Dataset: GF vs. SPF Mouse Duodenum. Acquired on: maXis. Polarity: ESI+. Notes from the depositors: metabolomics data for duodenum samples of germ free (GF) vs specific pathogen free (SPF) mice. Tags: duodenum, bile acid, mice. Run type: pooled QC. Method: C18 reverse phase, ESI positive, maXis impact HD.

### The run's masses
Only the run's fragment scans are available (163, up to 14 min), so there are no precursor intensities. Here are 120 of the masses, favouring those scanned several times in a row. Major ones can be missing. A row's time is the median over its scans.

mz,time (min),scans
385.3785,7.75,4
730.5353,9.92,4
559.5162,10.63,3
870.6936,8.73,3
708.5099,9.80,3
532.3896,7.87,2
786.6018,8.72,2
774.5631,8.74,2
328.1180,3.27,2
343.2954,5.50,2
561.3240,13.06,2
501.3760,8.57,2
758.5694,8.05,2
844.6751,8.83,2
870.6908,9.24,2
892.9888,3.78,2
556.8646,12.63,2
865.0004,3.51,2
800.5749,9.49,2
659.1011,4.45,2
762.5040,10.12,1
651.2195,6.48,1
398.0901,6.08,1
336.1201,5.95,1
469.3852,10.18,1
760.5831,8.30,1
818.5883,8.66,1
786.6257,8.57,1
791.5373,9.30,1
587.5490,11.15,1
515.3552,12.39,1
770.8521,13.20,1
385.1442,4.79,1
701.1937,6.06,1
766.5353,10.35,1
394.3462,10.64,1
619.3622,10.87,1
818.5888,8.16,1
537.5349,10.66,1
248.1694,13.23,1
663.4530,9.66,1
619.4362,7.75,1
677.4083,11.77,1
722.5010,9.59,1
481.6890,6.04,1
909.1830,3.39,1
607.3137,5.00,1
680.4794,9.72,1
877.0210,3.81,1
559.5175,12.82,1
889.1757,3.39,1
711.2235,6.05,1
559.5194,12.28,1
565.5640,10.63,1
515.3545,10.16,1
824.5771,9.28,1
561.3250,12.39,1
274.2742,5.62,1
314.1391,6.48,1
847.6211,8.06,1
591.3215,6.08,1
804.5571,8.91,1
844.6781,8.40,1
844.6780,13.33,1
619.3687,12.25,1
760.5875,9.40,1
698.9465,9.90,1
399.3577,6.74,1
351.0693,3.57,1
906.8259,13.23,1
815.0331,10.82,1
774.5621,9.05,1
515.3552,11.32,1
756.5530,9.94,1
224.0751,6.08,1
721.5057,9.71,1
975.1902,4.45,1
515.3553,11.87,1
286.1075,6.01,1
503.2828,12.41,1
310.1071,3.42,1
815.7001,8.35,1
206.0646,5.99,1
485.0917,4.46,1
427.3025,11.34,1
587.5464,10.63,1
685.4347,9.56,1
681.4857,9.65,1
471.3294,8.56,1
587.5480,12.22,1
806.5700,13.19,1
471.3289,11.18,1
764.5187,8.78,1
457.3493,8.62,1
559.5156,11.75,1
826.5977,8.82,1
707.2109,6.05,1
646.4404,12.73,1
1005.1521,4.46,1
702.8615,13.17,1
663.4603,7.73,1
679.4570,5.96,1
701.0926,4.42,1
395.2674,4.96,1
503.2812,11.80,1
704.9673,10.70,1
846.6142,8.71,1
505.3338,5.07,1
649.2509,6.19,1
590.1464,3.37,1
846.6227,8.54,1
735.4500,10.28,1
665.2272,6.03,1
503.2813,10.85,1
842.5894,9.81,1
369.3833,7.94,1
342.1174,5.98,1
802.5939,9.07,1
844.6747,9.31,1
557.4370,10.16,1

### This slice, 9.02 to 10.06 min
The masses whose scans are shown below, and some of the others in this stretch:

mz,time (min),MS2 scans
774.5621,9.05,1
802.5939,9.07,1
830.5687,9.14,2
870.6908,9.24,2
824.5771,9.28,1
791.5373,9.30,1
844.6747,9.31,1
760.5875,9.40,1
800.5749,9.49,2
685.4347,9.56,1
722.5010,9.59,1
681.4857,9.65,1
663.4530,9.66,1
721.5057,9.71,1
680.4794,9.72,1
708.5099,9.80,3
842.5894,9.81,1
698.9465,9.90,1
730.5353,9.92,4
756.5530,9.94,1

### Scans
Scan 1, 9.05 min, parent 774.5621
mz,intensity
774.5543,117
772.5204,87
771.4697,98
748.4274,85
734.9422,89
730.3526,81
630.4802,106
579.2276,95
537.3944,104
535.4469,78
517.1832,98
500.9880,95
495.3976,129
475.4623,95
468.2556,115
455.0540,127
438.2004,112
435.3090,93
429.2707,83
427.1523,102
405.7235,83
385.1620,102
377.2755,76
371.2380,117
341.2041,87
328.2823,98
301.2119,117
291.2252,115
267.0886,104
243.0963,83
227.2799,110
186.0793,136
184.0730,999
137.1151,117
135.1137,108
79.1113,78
Fragment formulas: 495.3976 C30H56O3P+, 184.0730 C5H15NO4P+. Probably PC 34:2;O, C42H80NO9P, as [M+H]+.

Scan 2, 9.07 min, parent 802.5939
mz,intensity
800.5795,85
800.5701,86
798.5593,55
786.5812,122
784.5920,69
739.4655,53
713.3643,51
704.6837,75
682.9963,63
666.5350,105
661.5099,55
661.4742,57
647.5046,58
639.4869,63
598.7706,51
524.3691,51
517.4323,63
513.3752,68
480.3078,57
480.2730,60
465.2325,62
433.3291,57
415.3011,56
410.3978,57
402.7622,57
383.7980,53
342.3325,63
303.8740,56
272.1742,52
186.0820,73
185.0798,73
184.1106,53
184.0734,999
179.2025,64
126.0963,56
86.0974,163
Fragment formulas: 184.0734 C5H15NO4P+, 86.0974 C5H12N+. Probably PC 36:2;O, C44H84NO9P, as [M+H]+.

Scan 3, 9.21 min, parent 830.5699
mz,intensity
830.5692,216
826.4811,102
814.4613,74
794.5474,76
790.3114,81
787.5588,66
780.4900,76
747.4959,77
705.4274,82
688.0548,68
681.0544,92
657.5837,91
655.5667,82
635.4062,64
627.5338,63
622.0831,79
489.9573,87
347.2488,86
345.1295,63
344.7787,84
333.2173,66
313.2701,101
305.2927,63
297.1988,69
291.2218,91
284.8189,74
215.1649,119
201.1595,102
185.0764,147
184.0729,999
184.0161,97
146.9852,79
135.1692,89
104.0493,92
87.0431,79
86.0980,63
Fragment formulas: 215.1649 C12H23O3+, 184.0729 C5H15NO4P+. Ion formula C48H81NO8P+; adduct and structure open.

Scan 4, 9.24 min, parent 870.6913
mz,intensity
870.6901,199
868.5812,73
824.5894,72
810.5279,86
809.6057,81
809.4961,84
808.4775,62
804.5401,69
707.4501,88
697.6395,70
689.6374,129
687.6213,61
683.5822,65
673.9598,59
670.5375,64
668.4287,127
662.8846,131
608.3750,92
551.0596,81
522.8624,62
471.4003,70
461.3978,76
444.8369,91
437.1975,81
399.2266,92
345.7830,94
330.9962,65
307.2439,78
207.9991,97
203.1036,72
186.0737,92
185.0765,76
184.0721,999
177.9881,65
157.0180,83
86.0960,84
Peaks explained: 471.4003 C35H51+, 461.3978 C30H53O3+, 86.0960 C5H12N+. phosphatidylcholine; PC 42:2; C50H96NO8P; [M+H]+.

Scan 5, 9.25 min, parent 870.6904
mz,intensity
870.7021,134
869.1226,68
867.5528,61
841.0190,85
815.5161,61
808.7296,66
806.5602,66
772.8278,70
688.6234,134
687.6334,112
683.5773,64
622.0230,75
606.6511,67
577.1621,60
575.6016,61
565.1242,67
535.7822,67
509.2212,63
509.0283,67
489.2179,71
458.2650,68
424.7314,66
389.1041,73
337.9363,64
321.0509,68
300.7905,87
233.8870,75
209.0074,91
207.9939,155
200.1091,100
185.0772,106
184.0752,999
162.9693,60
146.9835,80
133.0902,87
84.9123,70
A weak lead: PC 42:2, C50H96NO8P, [M+H]+. A better scan would help confirm this.

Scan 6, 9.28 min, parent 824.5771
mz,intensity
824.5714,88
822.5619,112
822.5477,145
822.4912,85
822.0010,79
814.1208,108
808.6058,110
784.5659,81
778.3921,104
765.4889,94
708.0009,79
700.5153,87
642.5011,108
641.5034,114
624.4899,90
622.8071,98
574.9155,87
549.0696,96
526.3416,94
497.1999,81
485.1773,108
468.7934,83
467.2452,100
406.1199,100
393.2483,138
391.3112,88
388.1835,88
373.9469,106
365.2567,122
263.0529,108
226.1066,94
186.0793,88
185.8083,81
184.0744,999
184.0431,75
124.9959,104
Peaks explained: 642.5011 C40H69NO3P+, 641.5034 C41H70O3P+, 263.0529 C6H16O9P+, 226.1066 C11H16NO4+. Ion formula probably C46H83NO9P+.

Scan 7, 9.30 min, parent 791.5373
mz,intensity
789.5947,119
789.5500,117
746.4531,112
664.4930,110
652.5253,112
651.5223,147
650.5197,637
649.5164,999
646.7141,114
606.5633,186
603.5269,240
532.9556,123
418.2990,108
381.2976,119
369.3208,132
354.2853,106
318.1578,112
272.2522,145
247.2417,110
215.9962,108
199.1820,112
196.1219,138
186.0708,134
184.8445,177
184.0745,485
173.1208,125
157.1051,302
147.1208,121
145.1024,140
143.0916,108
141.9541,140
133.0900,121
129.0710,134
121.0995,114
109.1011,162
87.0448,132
Losses from the precursor: C2H8NO4P to 650.5197. Small ions: 109.1011 C8H13+, 87.0448 C4H7O2+.

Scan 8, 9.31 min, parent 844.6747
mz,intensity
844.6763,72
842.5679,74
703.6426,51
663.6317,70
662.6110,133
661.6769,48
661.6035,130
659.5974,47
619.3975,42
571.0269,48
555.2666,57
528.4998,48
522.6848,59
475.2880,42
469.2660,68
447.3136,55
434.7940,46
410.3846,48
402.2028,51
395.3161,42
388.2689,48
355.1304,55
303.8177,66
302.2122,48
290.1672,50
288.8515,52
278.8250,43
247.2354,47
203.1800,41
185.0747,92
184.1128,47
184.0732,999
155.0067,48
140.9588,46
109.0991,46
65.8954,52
Fragments: 662.6110 C42H80NO4+, 184.0732 C5H15NO4P+. Lipid: PC 40:1 (C48H94NO8P, [M+H]+). Only the total of carbons and double bonds is known.

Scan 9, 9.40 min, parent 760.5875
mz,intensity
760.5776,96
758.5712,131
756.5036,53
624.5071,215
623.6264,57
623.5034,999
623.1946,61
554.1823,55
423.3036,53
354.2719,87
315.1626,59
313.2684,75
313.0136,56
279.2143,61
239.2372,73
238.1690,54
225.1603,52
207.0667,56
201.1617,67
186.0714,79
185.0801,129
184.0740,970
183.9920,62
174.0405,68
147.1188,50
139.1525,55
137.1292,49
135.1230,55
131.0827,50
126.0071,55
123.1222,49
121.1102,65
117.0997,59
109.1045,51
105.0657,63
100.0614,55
Fragment formulas: 239.2372 C16H31O+, 184.0740 C5H15NO4P+, 174.0405 C6H8NO5+. Level 3: PC 34:1 | C42H82NO8P | [M+H]+.

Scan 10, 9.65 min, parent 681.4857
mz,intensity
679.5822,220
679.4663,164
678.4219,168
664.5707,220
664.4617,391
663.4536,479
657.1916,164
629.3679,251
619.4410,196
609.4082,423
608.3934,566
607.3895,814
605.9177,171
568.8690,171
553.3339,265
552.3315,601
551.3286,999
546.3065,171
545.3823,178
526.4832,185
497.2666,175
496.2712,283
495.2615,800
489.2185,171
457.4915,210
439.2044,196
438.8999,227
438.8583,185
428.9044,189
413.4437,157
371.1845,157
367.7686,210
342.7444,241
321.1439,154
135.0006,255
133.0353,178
Ion formula probably C42H67NO4P+. What was isolated is the M+1 isotope of that ion.

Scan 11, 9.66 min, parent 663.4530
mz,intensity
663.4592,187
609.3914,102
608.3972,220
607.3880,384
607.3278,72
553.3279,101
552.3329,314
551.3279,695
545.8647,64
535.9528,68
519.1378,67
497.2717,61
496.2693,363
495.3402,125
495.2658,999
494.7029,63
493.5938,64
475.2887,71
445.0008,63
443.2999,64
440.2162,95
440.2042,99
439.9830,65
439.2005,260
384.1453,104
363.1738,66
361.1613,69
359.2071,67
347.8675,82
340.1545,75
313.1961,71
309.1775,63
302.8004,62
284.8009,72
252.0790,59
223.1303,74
[M+H]+ of C42H63O4P, probably Tris(2,4-di-tert-butylphenyl)phosphate, CC(C)(C)c1ccc(OP(=O)(Oc2ccc(C(C)(C)C)cc2C(C)(C)C)Oc2ccc(C(C)(C)C)cc2C(C)(C)C)c(C(C)(C)C)c1.
Candidates for C42H63O4P [M+H]+, with the chance of each:
0.79 Tris(2,4-di-tert-butylphenyl)phosphate, CC(C)(C)c1ccc(OP(=O)(Oc2ccc(C(C)(C)C)cc2C(C)(C)C)Oc2ccc(C(C)(C)C)cc2C(C)(C)C)c(C(C)(C)C)c1
0.21 other

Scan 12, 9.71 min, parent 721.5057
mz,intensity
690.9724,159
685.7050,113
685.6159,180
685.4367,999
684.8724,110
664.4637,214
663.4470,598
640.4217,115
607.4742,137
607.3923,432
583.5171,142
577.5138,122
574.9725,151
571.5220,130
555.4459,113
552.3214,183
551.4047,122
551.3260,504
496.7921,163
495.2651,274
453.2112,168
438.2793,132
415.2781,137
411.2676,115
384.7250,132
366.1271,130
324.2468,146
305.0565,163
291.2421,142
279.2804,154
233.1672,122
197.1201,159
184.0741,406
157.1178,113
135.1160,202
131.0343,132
Ion formula probably C44H70N2O4P+. This ion alone may not settle the call.

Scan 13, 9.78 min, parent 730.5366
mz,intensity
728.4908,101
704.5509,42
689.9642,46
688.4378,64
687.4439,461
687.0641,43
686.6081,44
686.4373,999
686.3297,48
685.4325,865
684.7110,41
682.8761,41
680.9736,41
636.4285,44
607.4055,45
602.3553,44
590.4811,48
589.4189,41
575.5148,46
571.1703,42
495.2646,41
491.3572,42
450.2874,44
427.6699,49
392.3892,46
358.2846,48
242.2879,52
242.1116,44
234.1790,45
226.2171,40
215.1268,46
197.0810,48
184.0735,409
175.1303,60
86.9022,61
Fragment formulas: 392.3892 C26H50NO+, 215.1268 C11H19O4+, 197.0810 C10H13O4+, 184.0735 C5H15NO4P+. Ion formula probably C40H77NO8P+. Some main peaks are unassigned, so the spectrum may be mixed.

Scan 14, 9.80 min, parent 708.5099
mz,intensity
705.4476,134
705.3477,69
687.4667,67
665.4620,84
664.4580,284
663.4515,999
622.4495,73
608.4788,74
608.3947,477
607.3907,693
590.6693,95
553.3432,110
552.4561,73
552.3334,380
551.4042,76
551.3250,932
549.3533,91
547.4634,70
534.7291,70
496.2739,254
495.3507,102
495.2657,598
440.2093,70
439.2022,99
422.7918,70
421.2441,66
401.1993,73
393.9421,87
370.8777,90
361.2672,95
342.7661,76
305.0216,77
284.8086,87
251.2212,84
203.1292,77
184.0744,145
Tentative formulas, best first: C46H66N3O3+, score 0.11. Losses from the precursor: C2H7N to 663.4515.

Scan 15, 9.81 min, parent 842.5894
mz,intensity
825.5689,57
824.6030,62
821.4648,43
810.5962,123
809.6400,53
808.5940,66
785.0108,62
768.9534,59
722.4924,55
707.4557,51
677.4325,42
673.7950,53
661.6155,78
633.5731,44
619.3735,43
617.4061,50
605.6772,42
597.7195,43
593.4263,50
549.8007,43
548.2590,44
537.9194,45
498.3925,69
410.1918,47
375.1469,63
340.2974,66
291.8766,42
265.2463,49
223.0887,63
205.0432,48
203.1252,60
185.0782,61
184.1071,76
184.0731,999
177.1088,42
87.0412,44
Fragments: 661.6155 C43H81O4+, 184.0731 C5H15NO4P+. Ion formula probably C46H85NO10P+.

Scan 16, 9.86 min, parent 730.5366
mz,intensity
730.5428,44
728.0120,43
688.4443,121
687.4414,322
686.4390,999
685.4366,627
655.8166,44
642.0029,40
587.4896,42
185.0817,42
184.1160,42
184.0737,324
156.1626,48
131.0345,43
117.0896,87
Ion formula probably C40H77NO8P+. A better scan would help confirm this. Some main peaks are unassigned, so the spectrum may be mixed.

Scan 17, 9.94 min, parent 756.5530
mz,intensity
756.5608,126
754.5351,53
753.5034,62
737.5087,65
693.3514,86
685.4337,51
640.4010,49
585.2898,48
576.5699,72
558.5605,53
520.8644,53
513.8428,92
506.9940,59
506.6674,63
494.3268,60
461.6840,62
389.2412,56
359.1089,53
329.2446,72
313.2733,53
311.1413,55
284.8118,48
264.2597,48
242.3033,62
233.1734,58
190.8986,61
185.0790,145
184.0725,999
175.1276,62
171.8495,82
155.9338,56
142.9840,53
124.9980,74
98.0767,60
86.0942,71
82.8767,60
Peaks explained: 576.5699 C38H74NO2+, 313.2733 C19H37O3+, 311.1413 C16H24O4P+, 184.0725 C5H15NO4P+. Fragments are those of a phosphatidylcholine. Mass fits PC 34:3, C42H78NO8P, as [M+H]+. Sum composition; the individual chains are not resolved.

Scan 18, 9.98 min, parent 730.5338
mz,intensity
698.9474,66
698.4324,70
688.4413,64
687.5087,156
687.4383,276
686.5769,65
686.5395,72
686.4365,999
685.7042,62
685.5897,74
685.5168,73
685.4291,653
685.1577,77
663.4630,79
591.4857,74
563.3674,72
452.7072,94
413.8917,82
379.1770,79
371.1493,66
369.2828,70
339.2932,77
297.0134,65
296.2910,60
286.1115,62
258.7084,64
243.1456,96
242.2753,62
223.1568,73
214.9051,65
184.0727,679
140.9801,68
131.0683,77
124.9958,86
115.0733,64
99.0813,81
Fragment formulas: 685.5168 C39H74O7P+, 184.0727 C5H15NO4P+, 99.0813 C6H11O+. [M+H]+ of PC 32:2, C40H76NO8P (rule-based lipid annotation). Sum composition; the individual chains are not resolved.

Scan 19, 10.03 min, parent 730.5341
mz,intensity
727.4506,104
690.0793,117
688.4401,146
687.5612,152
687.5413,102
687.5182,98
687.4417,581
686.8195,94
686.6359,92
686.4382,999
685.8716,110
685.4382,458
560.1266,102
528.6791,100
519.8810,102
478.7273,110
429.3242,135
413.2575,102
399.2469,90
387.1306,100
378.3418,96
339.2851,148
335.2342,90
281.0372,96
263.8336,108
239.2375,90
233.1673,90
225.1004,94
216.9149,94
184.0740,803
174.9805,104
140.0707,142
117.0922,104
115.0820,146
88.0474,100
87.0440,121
Assigned product ions: 239.2375 C16H31O+, 184.0740 C5H15NO4P+, 140.0707 C7H10NO2+, 87.0440 C4H7O2+. phosphatidylcholine; PC 32:2; C40H76NO8P; [M+H]+. Sum composition; the individual chains are not resolved.

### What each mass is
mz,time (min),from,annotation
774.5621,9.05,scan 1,"likely PC 34:2;O, C42H80NO9P [M+H]+"
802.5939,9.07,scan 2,"likely PC 36:2;O, C44H84NO9P [M+H]+"
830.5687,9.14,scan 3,C48H81NO8P+
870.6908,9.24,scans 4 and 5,"PC 42:2, C50H96NO8P [M+H]+"
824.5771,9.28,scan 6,tentatively C46H83NO9P+
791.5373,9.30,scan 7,unknown
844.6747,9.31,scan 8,"PC 40:1, C48H94NO8P [M+H]+"
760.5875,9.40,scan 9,"PC 34:1, C42H82NO8P [M+H]+"
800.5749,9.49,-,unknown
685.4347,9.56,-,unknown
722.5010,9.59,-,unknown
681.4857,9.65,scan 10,perhaps an isotope peak of C42H67NO4P+
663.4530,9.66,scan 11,"likely Tris(2,4-di-tert-butylphenyl)phosphate, C42H63O4P [M+H]+, usually a lab contaminant"
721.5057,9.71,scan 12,tentatively C44H70N2O4P+
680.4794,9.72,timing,"probably [M+NH4]+ of the molecule that gives 663.4530 (likely Tris(2,4-di-tert-butylphenyl)phosphate), usually a lab contaminant"
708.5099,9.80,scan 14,unknown
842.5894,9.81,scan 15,tentatively C46H85NO10P+
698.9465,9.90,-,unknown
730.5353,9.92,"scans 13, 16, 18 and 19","PC 32:2, C40H76NO8P [M+H]+"
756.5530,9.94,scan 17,"PC 34:3, C42H78NO8P [M+H]+"

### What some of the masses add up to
- At 9.66 min, 2 masses probably come from one molecule, likely Tris(2,4-di-tert-butylphenyl)phosphate (C42H63O4P), usually a lab contaminant: 663.4530 [M+H]+ and 680.4794 [M+NH4]+.